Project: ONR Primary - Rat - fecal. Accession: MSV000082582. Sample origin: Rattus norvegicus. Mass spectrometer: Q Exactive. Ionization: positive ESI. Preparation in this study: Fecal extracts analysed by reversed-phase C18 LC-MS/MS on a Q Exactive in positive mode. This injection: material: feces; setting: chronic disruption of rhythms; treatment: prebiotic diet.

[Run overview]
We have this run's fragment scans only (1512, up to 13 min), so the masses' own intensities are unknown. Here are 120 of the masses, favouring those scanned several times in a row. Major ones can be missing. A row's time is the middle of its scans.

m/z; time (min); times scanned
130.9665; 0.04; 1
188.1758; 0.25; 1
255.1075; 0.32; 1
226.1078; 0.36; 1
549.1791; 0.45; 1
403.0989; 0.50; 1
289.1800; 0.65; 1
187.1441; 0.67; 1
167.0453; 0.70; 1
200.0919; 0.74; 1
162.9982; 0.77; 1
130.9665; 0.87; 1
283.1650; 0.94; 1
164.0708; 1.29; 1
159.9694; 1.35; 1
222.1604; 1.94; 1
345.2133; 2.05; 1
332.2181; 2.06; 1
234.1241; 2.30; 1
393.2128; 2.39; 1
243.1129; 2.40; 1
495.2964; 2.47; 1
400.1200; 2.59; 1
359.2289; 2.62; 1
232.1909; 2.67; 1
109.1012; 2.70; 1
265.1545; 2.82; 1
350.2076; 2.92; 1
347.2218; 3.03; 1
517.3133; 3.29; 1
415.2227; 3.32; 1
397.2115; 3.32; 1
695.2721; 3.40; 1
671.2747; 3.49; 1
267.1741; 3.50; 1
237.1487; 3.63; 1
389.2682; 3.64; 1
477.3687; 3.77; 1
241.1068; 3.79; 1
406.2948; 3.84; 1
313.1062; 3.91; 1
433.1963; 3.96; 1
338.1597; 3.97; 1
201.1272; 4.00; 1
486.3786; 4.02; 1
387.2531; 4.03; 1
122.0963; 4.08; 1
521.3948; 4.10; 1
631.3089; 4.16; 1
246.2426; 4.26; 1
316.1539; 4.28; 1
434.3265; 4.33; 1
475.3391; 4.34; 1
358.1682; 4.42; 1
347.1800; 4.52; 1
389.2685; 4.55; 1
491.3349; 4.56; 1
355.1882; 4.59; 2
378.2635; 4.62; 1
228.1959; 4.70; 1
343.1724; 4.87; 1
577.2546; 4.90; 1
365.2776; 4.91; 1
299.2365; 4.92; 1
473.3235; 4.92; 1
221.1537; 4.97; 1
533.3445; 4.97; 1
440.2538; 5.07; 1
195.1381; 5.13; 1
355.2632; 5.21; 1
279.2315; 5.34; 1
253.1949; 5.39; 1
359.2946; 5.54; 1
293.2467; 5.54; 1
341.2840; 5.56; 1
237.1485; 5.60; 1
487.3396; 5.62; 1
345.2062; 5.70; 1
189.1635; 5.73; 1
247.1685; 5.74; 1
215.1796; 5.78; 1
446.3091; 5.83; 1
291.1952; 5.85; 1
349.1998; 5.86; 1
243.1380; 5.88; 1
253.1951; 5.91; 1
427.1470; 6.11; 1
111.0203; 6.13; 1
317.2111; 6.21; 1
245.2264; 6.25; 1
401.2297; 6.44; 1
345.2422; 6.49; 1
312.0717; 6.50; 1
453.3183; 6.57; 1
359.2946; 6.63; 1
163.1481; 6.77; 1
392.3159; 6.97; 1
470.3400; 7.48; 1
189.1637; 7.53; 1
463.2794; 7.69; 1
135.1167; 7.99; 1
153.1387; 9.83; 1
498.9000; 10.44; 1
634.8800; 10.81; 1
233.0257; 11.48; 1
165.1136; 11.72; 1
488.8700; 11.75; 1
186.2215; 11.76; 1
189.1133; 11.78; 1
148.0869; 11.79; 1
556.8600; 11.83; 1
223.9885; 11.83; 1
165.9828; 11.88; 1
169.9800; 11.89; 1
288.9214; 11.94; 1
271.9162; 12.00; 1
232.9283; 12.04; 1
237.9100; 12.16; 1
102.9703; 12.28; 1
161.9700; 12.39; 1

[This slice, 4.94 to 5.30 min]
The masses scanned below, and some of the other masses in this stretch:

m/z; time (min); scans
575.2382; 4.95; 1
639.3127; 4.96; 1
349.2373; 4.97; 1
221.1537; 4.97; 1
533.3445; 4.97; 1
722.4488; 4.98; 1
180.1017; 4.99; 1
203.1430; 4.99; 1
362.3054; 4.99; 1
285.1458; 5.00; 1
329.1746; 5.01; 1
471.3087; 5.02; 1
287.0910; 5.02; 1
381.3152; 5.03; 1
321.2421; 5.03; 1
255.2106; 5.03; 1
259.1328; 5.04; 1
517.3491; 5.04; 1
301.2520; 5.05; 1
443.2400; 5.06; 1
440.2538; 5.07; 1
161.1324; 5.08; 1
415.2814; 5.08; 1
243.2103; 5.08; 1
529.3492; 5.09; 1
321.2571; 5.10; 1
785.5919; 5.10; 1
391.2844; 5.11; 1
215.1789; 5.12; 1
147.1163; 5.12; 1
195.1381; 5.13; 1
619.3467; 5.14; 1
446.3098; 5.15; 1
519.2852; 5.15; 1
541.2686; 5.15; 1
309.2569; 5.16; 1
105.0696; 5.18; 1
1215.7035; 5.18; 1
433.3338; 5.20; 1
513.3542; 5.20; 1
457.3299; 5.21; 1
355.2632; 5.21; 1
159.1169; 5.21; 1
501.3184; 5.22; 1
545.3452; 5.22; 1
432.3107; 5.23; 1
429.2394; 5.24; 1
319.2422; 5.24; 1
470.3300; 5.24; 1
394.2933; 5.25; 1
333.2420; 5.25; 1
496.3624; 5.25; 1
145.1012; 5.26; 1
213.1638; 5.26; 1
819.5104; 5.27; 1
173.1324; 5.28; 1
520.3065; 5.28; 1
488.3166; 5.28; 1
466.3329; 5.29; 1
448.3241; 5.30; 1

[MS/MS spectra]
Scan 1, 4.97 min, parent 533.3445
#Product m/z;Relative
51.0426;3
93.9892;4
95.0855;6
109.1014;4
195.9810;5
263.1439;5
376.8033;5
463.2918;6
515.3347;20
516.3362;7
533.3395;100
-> Mass differences fit H2O to 515.3347. Small ions: 109.1014 C8H13+, 95.0855 C7H11+. No formula scored well. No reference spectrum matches.

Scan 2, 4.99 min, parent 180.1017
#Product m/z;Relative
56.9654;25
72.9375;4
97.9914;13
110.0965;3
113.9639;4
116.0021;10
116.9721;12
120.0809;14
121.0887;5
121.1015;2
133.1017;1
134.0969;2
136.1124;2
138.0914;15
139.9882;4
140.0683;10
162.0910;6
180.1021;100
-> The ion is C10H14NO2+.

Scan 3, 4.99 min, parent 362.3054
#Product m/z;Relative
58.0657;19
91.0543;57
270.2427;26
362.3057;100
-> Likely C[N+](C)(CCCCCCCCCCCCCC(=O)O)Cc1ccccc1 or a close isomer (C23H40NO2, [M]+). Likely class: Benzene and substituted derivatives.
Assigned peaks:
- 58.0657 C3H8N+
- 91.0543 C7H7+
- 270.2427 C16H32NO2+ (C7H8 lost)
- 362.3057 C23H40NO2+ (precursor)

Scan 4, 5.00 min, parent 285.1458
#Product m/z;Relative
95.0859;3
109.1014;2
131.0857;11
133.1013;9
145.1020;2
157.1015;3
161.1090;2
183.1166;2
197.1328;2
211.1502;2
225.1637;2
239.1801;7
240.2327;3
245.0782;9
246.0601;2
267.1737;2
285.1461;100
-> Tentative composition C16H22NaO3+. This ion alone may not settle the call.
Assigned peaks:
- 95.0859 C7H11+
- 109.1014 C8H13+
- 131.0857 C10H11+
- 133.1013 C10H13+
- 145.1020 C11H13+
- 157.1015 C12H13+
- 183.1166 C14H15+
- 197.1328 C15H17+
- 285.1461 C16H22NaO3+ (precursor)

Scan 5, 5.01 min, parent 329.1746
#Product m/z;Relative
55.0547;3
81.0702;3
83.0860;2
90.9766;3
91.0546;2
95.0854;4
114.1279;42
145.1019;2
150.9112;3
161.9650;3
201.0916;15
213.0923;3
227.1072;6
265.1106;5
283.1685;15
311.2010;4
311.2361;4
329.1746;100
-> Tentative composition C20H25O4+.

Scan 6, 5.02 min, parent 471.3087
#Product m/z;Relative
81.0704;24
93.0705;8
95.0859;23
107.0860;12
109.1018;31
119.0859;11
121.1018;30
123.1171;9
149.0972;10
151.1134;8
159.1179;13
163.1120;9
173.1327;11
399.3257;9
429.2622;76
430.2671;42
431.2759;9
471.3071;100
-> C27H44NaO5+; most likely C27H44O5 as [M+Na]+. No structure assigned. A better scan would help confirm this.
Assigned peaks:
- 81.0704 C6H9+
- 93.0705 C7H9+
- 95.0859 C7H11+
- 107.0860 C8H11+
- 109.1018 C8H13+
- 119.0859 C9H11+
- 121.1018 C9H13+
- 123.1171 C9H15+
- 149.0972 C10H13O+
- 159.1179 C12H15+
- 163.1120 C11H15O+
- 173.1327 C13H17+
- 429.2622 C24H38NaO5+ (C3H6 lost)
- 431.2759 C24H40NaO5+ (C3H4 lost)
- 471.3071 C27H44NaO5+ (precursor)
Ranked candidates for C27H44O5 [M+Na]+:
- 2-Deoxyecdysone, CC(C(O)CCC(C)(C)O)C1CCC2(O)C3=CC(=O)C4CC(O)CCC4(C)C3CCC12C 13%
- none of these 87%

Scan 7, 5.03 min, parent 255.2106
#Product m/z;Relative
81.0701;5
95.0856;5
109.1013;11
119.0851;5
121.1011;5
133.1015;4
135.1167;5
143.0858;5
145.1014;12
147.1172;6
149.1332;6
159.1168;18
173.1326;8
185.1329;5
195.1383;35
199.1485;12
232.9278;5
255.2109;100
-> The ion is C19H27+.
Assigned peaks:
- 81.0701 C6H9+
- 95.0856 C7H11+
- 109.1013 C8H13+
- 119.0851 C9H11+
- 121.1011 C9H13+
- 133.1015 C10H13+
- 135.1167 C10H15+
- 143.0858 C11H11+
- 145.1014 C11H13+
- 147.1172 C11H15+
- 149.1332 C11H17+
- 159.1168 C12H15+ (C7H12 lost)
- 173.1326 C13H17+ (C6H10 lost)
- 185.1329 C14H17+ (C5H10 lost)
- 199.1485 C15H19+ (C4H8 lost)
- 255.2109 C19H27+ (precursor)

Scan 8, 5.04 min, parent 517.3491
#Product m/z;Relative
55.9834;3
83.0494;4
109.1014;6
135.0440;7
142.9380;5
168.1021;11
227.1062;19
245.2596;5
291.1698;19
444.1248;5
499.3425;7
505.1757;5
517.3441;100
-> Small ions: 109.1014 C8H13+, 83.0494 C5H7O+. No formula scored well. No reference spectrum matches.

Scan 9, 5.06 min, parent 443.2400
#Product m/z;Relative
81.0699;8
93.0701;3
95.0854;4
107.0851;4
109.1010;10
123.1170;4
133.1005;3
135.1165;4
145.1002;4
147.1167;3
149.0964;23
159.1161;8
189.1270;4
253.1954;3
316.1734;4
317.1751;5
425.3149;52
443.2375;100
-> Small ions: 149.0964 C10H13O+, 147.1167 C11H15+, 135.1165 C10H15+, 123.1170 C9H15+, 109.1010 C8H13+, 107.0851 C8H11+, 95.0854 C7H11+, 93.0701 C7H9+, 81.0699 C6H9+. No formula scored well. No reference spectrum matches.

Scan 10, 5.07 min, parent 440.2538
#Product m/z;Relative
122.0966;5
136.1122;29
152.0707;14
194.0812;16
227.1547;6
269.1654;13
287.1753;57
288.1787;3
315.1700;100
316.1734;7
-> Candidate ion formulas, none certain: C25H34N3O4+ 0.71. Top candidate: [M+H]+ of C25H33N3O4. If C25H34N3O4+: fragments: 315.1700 C18H23N2O3+, 287.1753 C17H23N2O2+, 269.1654 C17H21N2O+, 227.1547 C15H19N2+, 194.0812 C10H12NO3+, 152.0707 C8H10NO2+, 136.1122 C9H14N+, 122.0966 C8H12N+. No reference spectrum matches.

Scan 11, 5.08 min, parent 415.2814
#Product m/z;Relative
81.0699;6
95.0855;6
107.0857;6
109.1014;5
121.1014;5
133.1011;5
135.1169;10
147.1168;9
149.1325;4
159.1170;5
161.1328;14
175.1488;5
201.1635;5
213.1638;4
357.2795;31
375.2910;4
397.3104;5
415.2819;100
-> Likely ChenoDeoxyCholic acid, CC(CCC(=O)O)C1CCC2C3C(O)CC4CC(O)CCC4(C)C3CCC12C or a close isomer (C24H40O4, [M+Na]+). Likely class: Steroids and steroid derivatives.
Assigned peaks:
- 81.0699 C6H9+
- 95.0855 C7H11+
- 107.0857 C8H11+
- 109.1014 C8H13+
- 121.1014 C9H13+
- 133.1011 C10H13+
- 135.1169 C10H15+
- 147.1168 C11H15+
- 149.1325 C11H17+
- 159.1170 C12H15+
- 161.1328 C12H17+
- 175.1488 C13H19+
- 201.1635 C15H21+
- 213.1638 C16H21+
- 357.2795 C24H37O2+
- 375.2910 C24H39O3+ (HNaO lost)
- 415.2819 C24H40NaO4+ (precursor)

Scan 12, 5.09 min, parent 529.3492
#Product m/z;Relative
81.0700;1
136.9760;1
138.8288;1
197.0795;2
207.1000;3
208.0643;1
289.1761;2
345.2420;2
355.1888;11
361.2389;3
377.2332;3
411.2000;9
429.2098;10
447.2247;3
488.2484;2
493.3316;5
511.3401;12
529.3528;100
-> C30H50NaO6+; most likely C30H50O6 as [M+Na]+. No structure assigned.
Assigned peaks:
- 81.0700 C6H9+
- 197.0795 C8H14NaO4+
- 207.1000 C10H16NaO3+
- 355.1888 C20H28NaO4+
- 361.2389 C22H33O4+
- 377.2332 C22H33O5+
- 511.3401 C30H48NaO5+ (H2O lost)
- 529.3528 C30H50NaO6+ (precursor)

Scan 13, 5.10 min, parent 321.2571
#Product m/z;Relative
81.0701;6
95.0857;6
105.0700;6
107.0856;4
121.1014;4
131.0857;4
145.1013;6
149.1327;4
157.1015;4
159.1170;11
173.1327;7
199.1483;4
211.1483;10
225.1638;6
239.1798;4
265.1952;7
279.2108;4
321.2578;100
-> Tentative composition C24H33+. A better scan would help confirm this.
Assigned peaks:
- 81.0701 C6H9+
- 95.0857 C7H11+
- 105.0700 C8H9+
- 107.0856 C8H11+
- 121.1014 C9H13+
- 131.0857 C10H11+
- 145.1013 C11H13+
- 149.1327 C11H17+
- 157.1015 C12H13+
- 159.1170 C12H15+
- 173.1327 C13H17+
- 199.1483 C15H19+
- 211.1483 C16H19+
- 225.1638 C17H21+ (C7H12 lost)
- 239.1798 C18H23+ (C6H10 lost)
- 265.1952 C20H25+ (C4H8 lost)
- 279.2108 C21H27+ (C3H6 lost)
- 321.2578 C24H33+ (precursor)
Ranked candidates for C24H36O2 [M+H-2H2O]+:
- CC12CCC(O)CC1=CC(O)C1C2CCC2(C)C(C3=CCCC3)CCC12 26%
- CC#CC(C)(O)C1CCC2C3CC=C4CC(O)CCC4(C)C3CCC21C 5%
- CC12CCC(C3=CCCC3)CC1=CC(O)C1C2CCC2(C)C(O)CCC12 5%
- C=CCC1(O)CC2C3CC=C4CC(O)CCC4(C)C3CCC2(C)C1=CC 3%
- none of these 61%

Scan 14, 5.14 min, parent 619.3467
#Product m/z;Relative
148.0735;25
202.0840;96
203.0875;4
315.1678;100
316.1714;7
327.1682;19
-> Likely Stercobilinogen, CCC1C(=O)NC(Cc2[nH]c(Cc3[nH]c(CC4NC(=O)C(C)C4CC)c(C)c3CCC(=O)O)c(CCC(=O)O)c2C)C1C (C33H48N4O6, [M+Na]+).
Assigned peaks:
- 148.0735 C7H11NNaO+
- 202.0840 C10H13NNaO2+
Ranked candidates for C33H48N4O6 [M+Na]+:
- Stercobilinogen, CCC1C(=O)NC(Cc2[nH]c(Cc3[nH]c(CC4NC(=O)C(C)C4CC)c(C)c3CCC(=O)O)c(CCC(=O)O)c2C)C1C 77%
- none of these 23%

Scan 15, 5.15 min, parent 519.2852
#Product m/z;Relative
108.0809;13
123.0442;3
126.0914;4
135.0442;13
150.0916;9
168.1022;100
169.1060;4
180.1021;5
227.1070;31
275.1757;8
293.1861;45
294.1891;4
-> Candidate ion formulas, none certain: C31H39N2O5+ 0.62. If C31H39N2O5+: fragments: 293.1861 C16H25N2O3+, 275.1757 C16H23N2O2+, 227.1070 C15H15O2+, 180.1021 C10H14NO2+, 168.1022 C9H14NO2+, 150.0916 C9H12NO+, 135.0442 C8H7O2+, 108.0809 C7H10N+. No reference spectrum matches.

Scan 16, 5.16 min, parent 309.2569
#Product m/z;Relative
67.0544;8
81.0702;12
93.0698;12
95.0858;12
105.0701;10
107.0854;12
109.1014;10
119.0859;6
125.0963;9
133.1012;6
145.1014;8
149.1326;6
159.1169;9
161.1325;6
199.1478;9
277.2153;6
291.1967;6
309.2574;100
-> Tentative composition C23H33+. A better scan would help confirm this.
Assigned peaks:
- 67.0544 C5H7+
- 81.0702 C6H9+
- 93.0698 C7H9+
- 95.0858 C7H11+
- 105.0701 C8H9+
- 107.0854 C8H11+
- 109.1014 C8H13+
- 119.0859 C9H11+
- 133.1012 C10H13+
- 145.1014 C11H13+
- 149.1326 C11H17+
- 159.1169 C12H15+
- 161.1325 C12H17+
- 199.1478 C15H19+
- 309.2574 C23H33+ (precursor)

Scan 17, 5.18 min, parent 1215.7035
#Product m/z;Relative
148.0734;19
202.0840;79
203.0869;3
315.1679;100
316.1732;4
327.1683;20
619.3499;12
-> Elutes with scan 14, and the two masses fit one molecule, C33H48N4O6, as [M+Na]+ there and [2M+Na]+ here. So this ion is probably C66H96N8NaO12+.
Assigned peaks:
- 148.0734 C7H11NNaO+

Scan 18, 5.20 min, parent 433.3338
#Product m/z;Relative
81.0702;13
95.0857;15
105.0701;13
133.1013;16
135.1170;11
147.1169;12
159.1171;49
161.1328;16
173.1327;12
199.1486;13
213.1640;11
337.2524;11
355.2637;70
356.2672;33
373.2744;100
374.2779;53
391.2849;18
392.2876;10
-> Small ions: 173.1327 C13H17+, 161.1328 C12H17+, 159.1171 C12H15+, 147.1169 C11H15+, 135.1170 C10H15+, 133.1013 C10H13+, 105.0701 C8H9+, 95.0857 C7H11+, 81.0702 C6H9+. No formula scored well. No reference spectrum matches.

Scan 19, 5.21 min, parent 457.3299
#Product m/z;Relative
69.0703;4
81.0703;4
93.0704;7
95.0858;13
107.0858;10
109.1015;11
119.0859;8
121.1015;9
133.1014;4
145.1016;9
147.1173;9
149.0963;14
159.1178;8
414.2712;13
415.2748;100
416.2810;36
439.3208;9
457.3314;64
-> The ion is C29H45O4+. A better scan would help confirm this. Some main peaks are unassigned, so the spectrum may be mixed.

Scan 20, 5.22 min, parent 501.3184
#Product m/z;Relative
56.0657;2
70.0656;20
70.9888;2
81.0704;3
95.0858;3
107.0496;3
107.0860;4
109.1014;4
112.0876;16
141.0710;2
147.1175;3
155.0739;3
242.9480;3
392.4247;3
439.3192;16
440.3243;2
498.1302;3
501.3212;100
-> Small ions: 147.1175 C11H15+, 109.1014 C8H13+, 107.0860 C8H11+, 107.0496 C7H7O+, 95.0858 C7H11+, 81.0704 C6H9+, 70.0656 C4H8N+. Commonly read as 70.0656 (proline immonium), though other structures fit. No formula scored well. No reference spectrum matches.

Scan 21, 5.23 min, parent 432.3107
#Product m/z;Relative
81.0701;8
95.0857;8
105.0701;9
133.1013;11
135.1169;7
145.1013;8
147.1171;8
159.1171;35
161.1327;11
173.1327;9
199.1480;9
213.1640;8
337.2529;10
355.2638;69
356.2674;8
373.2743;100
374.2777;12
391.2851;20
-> Tentative composition C26H42NO4+. This ion alone may not settle the call.
Assigned peaks:
- 81.0701 C6H9+
- 95.0857 C7H11+
- 105.0701 C8H9+
- 133.1013 C10H13+
- 135.1169 C10H15+
- 145.1013 C11H13+
- 147.1171 C11H15+
- 159.1171 C12H15+
- 161.1327 C12H17+
- 173.1327 C13H17+
- 199.1480 C15H19+
- 213.1640 C16H21+
- 337.2529 C24H33O+
- 355.2638 C24H35O2+ (C2H7NO2 lost)
- 373.2743 C24H37O3+ (C2H5NO lost)
- 391.2851 C24H39O4+ (C2H3N lost)

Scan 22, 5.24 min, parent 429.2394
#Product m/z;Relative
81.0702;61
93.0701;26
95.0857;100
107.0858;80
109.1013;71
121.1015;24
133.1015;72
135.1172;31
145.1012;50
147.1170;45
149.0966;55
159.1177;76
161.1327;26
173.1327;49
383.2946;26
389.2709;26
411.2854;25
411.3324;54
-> Small ions: 173.1327 C13H17+, 161.1327 C12H17+, 159.1177 C12H15+, 149.0966 C10H13O+, 147.1170 C11H15+, 145.1012 C11H13+, 135.1172 C10H15+, 133.1015 C10H13+, 121.1015 C9H13+, 109.1013 C8H13+, 107.0858 C8H11+, 95.0857 C7H11+, 93.0701 C7H9+, 81.0702 C6H9+. Candidate ion formulas, none certain: C24H33N2O5+ 0.19. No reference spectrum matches.

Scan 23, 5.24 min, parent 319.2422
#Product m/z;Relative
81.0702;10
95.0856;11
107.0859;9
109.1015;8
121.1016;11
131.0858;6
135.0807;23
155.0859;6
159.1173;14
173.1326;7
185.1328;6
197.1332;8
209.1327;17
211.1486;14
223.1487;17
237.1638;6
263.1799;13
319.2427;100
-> Tentative composition C24H31+. A better scan would help confirm this.
Assigned peaks:
- 81.0702 C6H9+
- 95.0856 C7H11+
- 107.0859 C8H11+
- 109.1015 C8H13+
- 121.1016 C9H13+
- 131.0858 C10H11+
- 155.0859 C12H11+
- 159.1173 C12H15+
- 173.1326 C13H17+
- 185.1328 C14H17+
- 197.1332 C15H17+
- 209.1327 C16H17+
- 211.1486 C16H19+
- 223.1487 C17H19+ (C7H12 lost)
- 237.1638 C18H21+ (C6H10 lost)
- 263.1799 C20H23+ (C4H8 lost)
- 319.2427 C24H31+ (precursor)

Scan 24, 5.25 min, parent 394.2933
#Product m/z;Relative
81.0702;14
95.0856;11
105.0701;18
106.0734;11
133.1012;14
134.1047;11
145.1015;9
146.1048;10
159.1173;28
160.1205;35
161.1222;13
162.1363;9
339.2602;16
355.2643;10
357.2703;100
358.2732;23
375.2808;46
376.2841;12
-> Small ions: 159.1173 C12H15+, 145.1015 C11H13+, 133.1012 C10H13+, 105.0701 C8H9+, 95.0856 C7H11+, 81.0702 C6H9+. No formula scored well. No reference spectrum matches.

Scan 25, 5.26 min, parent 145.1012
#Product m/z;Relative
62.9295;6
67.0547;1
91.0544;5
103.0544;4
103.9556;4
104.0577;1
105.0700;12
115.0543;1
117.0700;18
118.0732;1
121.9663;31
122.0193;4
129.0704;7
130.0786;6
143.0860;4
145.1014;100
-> The ion is C11H13+.
Assigned peaks:
- 91.0544 C7H7+ (C4H6 lost)
- 103.0544 C8H7+ (C3H6 lost)
- 105.0700 C8H9+ (C3H4 lost)
- 117.0700 C9H9+ (C2H4 lost)
- 129.0704 C10H9+ (CH4 lost)
- 130.0786 C10H10+•
- 145.1014 C11H13+ (precursor)

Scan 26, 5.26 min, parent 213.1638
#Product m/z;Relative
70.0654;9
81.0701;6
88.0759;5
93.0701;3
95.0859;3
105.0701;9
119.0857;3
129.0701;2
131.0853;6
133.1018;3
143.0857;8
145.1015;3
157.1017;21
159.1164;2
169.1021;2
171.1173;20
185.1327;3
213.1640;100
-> Mass differences fit C2H4 to 185.1327, C3H6 to 171.1173, C4H8 to 157.1017, C5H8 to 145.1015. Small ions: 171.1173 C13H15+, 169.1021 C13H13+, 159.1164 C12H15+, 157.1017 C12H13+, 145.1015 C11H13+, 143.0857 C11H11+, 133.1018 C10H13+, 131.0853 C10H11+, 129.0701 C10H9+, 119.0857 C9H11+, 105.0701 C8H9+, 95.0859 C7H11+, 93.0701 C7H9+, 81.0701 C6H9+. No formula scored well. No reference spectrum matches.

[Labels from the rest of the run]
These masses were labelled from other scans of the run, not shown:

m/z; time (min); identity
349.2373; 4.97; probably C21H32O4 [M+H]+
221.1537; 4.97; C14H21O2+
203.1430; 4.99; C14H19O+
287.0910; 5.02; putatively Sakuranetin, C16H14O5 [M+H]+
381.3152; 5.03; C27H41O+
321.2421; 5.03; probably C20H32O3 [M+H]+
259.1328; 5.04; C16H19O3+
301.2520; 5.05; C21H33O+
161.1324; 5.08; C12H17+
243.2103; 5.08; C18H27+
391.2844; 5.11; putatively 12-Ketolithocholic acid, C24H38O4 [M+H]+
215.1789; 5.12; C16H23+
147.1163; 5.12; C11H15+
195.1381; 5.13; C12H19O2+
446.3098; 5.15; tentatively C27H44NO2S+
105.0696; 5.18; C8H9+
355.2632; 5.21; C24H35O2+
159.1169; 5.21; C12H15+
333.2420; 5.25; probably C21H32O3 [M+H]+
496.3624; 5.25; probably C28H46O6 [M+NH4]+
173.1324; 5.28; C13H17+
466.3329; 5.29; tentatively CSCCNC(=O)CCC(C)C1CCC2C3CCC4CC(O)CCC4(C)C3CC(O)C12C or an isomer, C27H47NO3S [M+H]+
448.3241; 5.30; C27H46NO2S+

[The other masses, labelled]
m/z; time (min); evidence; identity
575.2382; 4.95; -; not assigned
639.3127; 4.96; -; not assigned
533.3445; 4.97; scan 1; not assigned
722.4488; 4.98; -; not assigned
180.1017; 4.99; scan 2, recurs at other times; probably C10H14NO2+ (perhaps background, or a peak's tail)
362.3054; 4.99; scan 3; likely C[N+](C)(CCCCCCCCCCCCCC(=O)O)Cc1ccccc1 or an isomer, C23H40NO2 [M]+
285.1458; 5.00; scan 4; tentatively C16H22NaO3+
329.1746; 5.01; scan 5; tentatively C20H25O4+
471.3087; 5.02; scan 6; probably C27H44O5 [M+Na]+
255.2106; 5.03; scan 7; C19H27+
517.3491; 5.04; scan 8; not assigned
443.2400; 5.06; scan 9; not assigned
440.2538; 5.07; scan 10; not assigned
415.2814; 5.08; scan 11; likely ChenoDeoxyCholic acid or an isomer, C24H40O4 [M+Na]+
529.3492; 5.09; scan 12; probably C30H50O6 [M+Na]+
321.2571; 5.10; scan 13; tentatively C24H33+
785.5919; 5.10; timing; probably [2M+H]+ of the molecule that gives 415.2814 (likely ChenoDeoxyCholic acid or an isomer)
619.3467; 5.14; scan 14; likely Stercobilinogen, C33H48N4O6 [M+Na]+
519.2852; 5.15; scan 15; not assigned
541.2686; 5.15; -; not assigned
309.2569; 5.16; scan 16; tentatively C23H33+
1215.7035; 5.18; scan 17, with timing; probably [2M+Na]+ of the molecule that gives 619.3467 (likely Stercobilinogen)
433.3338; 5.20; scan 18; not assigned
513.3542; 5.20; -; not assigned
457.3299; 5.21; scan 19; probably C29H45O4+ (the spectrum may be mixed)
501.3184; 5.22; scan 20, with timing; probably [M+Na]+ of the molecule that gives 496.3624 (C28H46O6)
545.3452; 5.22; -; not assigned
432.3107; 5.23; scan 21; tentatively C26H42NO4+
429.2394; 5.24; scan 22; not assigned
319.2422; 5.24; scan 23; tentatively C24H31+
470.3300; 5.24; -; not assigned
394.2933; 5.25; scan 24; not assigned
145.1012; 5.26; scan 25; C11H13+
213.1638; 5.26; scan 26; not assigned
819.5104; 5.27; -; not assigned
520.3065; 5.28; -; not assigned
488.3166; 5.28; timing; probably [M+Na]+ of the molecule that gives 466.3329 (C27H47NO3S)

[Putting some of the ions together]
- At 5.08 min, 2 masses probably come from one molecule, likely ChenoDeoxyCholic acid or an isomer (C24H40O4): 415.2814 [M+Na]+ and 785.5919 [2M+H]+.
- At 5.14 min, 2 masses probably come from one molecule, likely Stercobilinogen (C33H48N4O6): 619.3467 [M+Na]+ and 1215.7035 [2M+Na]+.
- At 5.25 min, 2 masses probably come from one molecule, C28H46O6: 496.3624 [M+NH4]+ and 501.3184 [M+Na]+.
- At 5.29 min, 2 masses probably come from one molecule, tentatively CSCCNC(=O)CCC(C)C1CCC2C3CCC4CC(O)CCC4(C)C3CC(O)C12C or an isomer (C27H47NO3S): 466.3329 [M+H]+ and 488.3166 [M+Na]+.